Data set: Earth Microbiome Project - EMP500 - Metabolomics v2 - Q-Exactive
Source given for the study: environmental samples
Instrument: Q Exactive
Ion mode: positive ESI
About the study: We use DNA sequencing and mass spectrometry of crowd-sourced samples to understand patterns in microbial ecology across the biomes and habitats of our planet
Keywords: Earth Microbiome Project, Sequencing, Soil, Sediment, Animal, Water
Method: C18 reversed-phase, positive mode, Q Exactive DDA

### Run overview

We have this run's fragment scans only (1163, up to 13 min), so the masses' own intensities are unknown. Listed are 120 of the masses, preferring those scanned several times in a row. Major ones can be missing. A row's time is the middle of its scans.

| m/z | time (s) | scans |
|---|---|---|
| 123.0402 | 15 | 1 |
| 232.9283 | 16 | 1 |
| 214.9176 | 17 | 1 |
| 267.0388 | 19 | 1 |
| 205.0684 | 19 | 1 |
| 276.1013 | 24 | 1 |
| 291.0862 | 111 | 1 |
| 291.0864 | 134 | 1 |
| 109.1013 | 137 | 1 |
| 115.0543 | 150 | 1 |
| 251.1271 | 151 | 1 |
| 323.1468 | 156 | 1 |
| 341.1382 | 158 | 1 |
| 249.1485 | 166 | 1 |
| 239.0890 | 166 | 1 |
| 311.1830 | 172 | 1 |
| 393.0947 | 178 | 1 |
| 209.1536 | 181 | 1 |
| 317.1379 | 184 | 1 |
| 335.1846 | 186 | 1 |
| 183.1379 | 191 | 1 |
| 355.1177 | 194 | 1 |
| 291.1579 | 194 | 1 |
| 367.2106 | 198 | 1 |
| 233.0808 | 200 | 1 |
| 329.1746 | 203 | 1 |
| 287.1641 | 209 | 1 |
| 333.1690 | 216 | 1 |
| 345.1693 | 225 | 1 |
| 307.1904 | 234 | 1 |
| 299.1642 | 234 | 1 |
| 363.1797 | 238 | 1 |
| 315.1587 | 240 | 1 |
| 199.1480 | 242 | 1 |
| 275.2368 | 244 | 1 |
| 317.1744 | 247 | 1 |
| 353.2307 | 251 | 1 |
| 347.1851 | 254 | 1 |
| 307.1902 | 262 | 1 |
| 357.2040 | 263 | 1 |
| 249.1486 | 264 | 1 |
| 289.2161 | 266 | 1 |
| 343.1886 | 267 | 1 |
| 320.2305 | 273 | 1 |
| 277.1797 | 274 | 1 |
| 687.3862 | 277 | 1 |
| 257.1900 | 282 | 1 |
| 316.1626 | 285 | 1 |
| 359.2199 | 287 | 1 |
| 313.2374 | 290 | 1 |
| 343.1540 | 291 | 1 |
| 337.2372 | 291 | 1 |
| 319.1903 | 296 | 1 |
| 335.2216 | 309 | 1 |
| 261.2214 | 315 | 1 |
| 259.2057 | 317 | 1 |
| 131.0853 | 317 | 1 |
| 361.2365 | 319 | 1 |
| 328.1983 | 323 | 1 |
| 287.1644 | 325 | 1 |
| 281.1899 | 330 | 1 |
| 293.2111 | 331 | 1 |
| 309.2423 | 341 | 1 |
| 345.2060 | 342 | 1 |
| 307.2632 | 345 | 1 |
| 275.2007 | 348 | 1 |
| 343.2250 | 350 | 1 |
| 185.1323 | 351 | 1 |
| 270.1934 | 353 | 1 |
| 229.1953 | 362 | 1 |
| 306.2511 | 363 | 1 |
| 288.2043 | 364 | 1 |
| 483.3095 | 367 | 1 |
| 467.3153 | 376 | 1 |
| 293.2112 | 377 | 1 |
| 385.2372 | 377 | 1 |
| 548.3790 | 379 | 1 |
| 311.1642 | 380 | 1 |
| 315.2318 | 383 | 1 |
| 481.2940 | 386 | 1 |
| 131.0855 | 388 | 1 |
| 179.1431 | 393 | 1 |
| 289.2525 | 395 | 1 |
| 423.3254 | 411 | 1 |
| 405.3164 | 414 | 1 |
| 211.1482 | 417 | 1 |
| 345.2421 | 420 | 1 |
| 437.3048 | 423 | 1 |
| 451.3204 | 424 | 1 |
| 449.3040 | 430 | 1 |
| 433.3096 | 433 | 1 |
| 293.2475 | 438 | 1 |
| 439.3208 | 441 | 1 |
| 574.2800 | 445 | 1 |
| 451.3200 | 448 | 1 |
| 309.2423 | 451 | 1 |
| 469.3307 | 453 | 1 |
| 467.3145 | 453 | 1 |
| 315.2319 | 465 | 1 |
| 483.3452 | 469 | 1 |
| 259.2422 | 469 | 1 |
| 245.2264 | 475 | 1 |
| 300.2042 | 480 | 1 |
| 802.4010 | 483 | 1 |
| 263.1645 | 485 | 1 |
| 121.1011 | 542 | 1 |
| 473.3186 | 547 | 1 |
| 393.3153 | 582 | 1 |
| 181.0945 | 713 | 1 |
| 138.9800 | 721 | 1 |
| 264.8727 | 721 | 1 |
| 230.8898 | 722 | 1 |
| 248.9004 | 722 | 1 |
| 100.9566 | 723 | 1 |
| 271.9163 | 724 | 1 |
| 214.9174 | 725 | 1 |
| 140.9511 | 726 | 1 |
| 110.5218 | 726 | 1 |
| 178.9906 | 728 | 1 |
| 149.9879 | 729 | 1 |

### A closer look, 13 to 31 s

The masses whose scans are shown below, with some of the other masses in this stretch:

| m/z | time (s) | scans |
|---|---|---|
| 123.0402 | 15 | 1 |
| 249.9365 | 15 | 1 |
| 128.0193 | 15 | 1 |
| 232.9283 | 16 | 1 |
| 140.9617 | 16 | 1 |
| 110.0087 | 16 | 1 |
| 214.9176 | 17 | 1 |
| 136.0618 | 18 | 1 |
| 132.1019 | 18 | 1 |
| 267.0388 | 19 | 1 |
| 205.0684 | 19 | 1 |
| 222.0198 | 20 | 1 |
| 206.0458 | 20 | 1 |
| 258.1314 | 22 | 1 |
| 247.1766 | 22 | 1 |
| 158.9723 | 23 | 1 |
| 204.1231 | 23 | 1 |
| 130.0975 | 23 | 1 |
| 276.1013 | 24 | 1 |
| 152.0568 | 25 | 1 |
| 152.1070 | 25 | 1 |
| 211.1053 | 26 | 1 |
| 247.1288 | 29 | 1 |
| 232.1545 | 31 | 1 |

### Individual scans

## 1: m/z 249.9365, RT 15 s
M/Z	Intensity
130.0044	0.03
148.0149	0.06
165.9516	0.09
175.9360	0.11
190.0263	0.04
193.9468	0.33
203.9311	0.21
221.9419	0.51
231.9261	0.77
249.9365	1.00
Reads as inorganic or metal-containing ion. (p = 0.80)

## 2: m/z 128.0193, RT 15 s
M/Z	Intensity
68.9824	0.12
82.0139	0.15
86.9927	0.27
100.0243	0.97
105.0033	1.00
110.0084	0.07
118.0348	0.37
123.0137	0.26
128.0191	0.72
Reads as magnesium adduct ion (MgC3H6NO3+). (p = 0.73)

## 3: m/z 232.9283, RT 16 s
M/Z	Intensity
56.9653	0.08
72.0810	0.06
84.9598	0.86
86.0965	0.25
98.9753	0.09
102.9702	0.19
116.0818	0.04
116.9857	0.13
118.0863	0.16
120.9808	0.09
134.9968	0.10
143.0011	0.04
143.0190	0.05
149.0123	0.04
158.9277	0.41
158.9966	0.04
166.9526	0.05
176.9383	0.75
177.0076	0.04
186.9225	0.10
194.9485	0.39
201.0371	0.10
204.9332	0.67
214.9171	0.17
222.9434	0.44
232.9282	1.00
Reads as inorganic or metal-containing ion. (p = 0.80)

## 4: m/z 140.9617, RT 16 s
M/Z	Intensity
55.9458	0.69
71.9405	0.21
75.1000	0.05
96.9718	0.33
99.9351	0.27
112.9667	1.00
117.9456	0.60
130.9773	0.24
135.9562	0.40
Reads as inorganic or metal-containing ion. (p = 0.80)

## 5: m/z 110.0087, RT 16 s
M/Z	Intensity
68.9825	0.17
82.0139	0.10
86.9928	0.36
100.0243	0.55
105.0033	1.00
Reads as magnesium adduct ion (MgC3H4NO2+). (p = 0.97)

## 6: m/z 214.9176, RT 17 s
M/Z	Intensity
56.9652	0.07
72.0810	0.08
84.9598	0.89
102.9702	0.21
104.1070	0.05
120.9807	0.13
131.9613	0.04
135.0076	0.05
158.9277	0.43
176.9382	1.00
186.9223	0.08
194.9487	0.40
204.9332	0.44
Reads as inorganic or metal-containing ion. (p = 0.80)

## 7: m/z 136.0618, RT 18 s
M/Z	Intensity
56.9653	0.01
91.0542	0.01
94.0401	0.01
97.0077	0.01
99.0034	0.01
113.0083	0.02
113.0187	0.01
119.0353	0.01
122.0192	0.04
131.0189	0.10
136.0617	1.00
Ion formula C5H6N5+; adduct and structure open.

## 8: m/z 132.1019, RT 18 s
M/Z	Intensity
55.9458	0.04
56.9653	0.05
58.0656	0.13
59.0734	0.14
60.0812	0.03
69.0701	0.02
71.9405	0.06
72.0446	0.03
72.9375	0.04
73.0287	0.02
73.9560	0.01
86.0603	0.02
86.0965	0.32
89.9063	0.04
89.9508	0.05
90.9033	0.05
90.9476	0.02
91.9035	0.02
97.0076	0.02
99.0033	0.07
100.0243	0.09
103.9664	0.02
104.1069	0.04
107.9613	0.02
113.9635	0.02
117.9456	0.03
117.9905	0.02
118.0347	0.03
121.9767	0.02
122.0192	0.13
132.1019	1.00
Likely formula C6H13NO2 ([M+H]+, ion C6H14NO2+).

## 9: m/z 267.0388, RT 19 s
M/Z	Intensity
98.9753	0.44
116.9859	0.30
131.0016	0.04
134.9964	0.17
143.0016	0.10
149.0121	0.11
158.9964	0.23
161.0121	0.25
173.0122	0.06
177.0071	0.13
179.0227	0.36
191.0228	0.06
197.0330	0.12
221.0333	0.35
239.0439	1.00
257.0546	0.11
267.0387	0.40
Reads as metal adduct ion. (p = 0.75)

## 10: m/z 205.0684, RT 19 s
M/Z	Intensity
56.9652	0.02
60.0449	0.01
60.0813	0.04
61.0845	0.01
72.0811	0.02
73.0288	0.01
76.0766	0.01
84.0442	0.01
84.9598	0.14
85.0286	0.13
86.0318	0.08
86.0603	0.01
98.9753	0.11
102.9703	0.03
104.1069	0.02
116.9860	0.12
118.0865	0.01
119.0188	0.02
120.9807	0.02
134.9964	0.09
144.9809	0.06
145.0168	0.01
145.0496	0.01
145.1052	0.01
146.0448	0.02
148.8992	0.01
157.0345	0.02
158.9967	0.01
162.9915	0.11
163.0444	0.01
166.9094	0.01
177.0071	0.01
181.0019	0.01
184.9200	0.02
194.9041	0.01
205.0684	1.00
Best ion formula, uncertain: C6H14NaO6+. This spectrum alone may not be enough to confirm it.

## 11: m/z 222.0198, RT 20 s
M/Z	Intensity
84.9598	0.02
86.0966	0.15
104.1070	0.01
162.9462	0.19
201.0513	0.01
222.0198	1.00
Likely choline sulfate, C[N+](C)(C)CCOS(=O)(=O)[O-] (C5H13NO4S, [M+K]+). (p = 0.74).
Possible structures for C5H13NO4S [M+K]+ (probability): 0.74 choline sulfate, C[N+](C)(C)CCOS(=O)(=O)[O-]; 0.26 none of these
Annotated peaks: 222.0198 = precursor; 162.9462 = C2H4KO4S+ loss of C3H9N; 86.0966 = C5H12N+

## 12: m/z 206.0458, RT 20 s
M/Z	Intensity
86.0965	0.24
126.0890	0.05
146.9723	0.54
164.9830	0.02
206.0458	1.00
Appears at about the same time as scan 11, and the two masses fit one molecule, C5H13NO4S, as [M+K]+ there and [M+Na]+ here. Likely choline sulfate, C[N+](C)(C)CCOS(=O)(=O)[O-] (C5H13NO4S, [M+Na]+). (p = 0.80). Likely class: Organic sulfuric acids and derivatives.
Possible structures for C5H13NO4S [M+Na]+ (probability): 0.80 choline sulfate, C[N+](C)(C)CCOS(=O)(=O)[O-]; 0.20 none of these
Annotated peaks: 206.0458 = precursor; 146.9723 = C2H4NaO4S+ loss of C3H9N; 126.0890 = C5H13NNaO+ (piece *OCC[N+](C)(C)C); 86.0965 = C5H12N+

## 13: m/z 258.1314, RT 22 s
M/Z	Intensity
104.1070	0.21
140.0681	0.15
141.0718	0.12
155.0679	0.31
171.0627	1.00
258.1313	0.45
Best ion formula, uncertain: C10H21NNaO5+. Another ion of the same compound would help confirm this. (p = 0.71).
Annotated peaks: 258.1313 = precursor; 171.0627 = C6H12NaO4+ loss of C4H9NO; 155.0679 = C6H12NaO3+; 140.0681 = C5H11NNaO2+; 104.1070 = C5H14NO+

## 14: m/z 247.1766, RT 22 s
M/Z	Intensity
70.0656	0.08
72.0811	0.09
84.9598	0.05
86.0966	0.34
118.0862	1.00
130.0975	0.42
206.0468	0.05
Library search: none. Tentative formulas, best first: C10H23N4O3+, score 0.76. Top candidate: [M+H]+ of C10H22N4O3. Under C10H23N4O3+: assigned product ions: 130.0975 C5H12N3O+, 118.0862 C5H12NO2+, 86.0966 C5H12N+, 72.0811 C4H10N+, 70.0656 C4H8N+.

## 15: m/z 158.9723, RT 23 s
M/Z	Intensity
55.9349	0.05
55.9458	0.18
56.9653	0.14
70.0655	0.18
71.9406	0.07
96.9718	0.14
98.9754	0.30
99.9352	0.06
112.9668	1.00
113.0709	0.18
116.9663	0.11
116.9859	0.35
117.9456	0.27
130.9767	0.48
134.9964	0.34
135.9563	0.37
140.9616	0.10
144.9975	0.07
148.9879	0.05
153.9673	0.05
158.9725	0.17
Reads as inorganic or metal-containing ion. (p = 0.80)

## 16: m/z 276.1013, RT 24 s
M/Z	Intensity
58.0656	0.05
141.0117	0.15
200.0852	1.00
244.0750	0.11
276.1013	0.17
Best ion formula, uncertain: C10H18N3O4S+. Another ion of the same compound would help confirm this. (p = 0.74).
Annotated peaks: 276.1013 = precursor; 244.0750 = C9H14N3O3S+ loss of CH4O; 200.0852 = C8H14N3OS+ loss of C2H4O3; 141.0117 = C5H5N2OS+; 58.0656 = C3H8N+

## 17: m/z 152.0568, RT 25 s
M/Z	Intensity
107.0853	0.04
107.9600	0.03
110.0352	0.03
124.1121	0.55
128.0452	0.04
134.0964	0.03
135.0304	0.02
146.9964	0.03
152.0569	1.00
Ion formula C5H6N5O+; adduct and structure open.

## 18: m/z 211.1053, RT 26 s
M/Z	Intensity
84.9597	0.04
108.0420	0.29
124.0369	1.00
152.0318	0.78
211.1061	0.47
Likely formula C8H16N2O3 ([M+Na]+, ion C8H16N2NaO3+). (p = 0.98). Likely class: Carboxylic acids and derivatives.
Possible structures for C8H16N2O3 [M+Na]+ (probability): 0.25 DIBOA tetrahexose, C[N+](C)(C)C(CCC(N)=O)C(=O)[O-]; 0.75 none of these
Annotated peaks: 211.1061 = precursor; 152.0318 = C5H7NNaO3+ loss of C3H9N; 124.0369 = C4H7NNaO2+ loss of C4H9NO; 108.0420 = C4H7NNaO+

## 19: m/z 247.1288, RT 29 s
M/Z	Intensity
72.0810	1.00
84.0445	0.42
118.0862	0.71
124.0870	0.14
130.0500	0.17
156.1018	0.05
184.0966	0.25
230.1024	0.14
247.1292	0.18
Likely gamma-glutamylvaline, CC(C)C(NC(=O)CCC(N)C(=O)O)C(=O)O (C10H18N2O5, [M+H]+). (p = 0.71). Likely class: Carboxylic acids and derivatives.
Possible structures for C10H18N2O5 [M+H]+ (probability): 0.71 gamma-glutamylvaline, CC(C)C(NC(=O)CCC(N)C(=O)O)C(=O)O; 0.04 2-amino-5-[[(1S)-1-carboxybutyl]amino]-5-oxopentanoic acid, CCCC(NC(=O)CCC(N)C(=O)O)C(=O)O; 0.25 none of these
Annotated peaks: 247.1292 = precursor; 230.1024 = C10H16NO5+ loss of NH3; 184.0966 = C9H14NO3+ loss of CH5NO2; 156.1018 = C8H14NO2+ loss of C2H5NO3; 130.0500 = C5H8NO3+ (piece *C(=O)CCC(N)C(=O)O); 118.0862 = C5H12NO2+ (piece *NC(C(=O)O)C(C)C); 84.0445 = C4H6NO+; 72.0810 = C4H10N+ valine immonium

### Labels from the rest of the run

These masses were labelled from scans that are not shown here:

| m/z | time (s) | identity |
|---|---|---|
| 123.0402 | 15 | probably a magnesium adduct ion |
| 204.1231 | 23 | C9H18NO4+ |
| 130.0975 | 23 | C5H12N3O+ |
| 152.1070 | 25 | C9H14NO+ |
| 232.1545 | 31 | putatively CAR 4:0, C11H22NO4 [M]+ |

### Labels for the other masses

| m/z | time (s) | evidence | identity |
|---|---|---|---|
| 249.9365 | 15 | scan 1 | probably an inorganic or metal-containing ion |
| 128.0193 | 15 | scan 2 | probably a magnesium adduct ion |
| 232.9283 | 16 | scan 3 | probably an inorganic or metal-containing ion |
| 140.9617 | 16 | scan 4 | probably an inorganic or metal-containing ion |
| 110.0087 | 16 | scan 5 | probably a magnesium adduct ion |
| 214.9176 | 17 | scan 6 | probably an inorganic or metal-containing ion |
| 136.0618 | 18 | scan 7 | probably C5H6N5+ |
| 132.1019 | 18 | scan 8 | probably C6H13NO2 [M+H]+ |
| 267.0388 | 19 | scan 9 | probably a metal adduct ion |
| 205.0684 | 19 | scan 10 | tentatively C6H14NaO6+ |
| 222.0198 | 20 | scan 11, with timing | probably [M+K]+ of the molecule that gives 206.0458 (likely choline sulfate) |
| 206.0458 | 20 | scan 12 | likely choline sulfate, C5H13NO4S [M+Na]+ |
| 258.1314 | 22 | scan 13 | tentatively C10H21NNaO5+ |
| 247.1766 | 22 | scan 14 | unknown |
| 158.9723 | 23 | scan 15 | probably an inorganic or metal-containing ion |
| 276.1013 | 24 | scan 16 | tentatively C10H18N3O4S+ |
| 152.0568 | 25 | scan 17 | probably C5H6N5O+ |
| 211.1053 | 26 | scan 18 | probably C8H16N2O3 [M+Na]+ |
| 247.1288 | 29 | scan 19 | likely gamma-glutamylvaline, C10H18N2O5 [M+H]+ |

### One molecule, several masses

- At 20 s, 2 masses probably come from one molecule, likely choline sulfate (C5H13NO4S): 206.0458 [M+Na]+ and 222.0198 [M+K]+.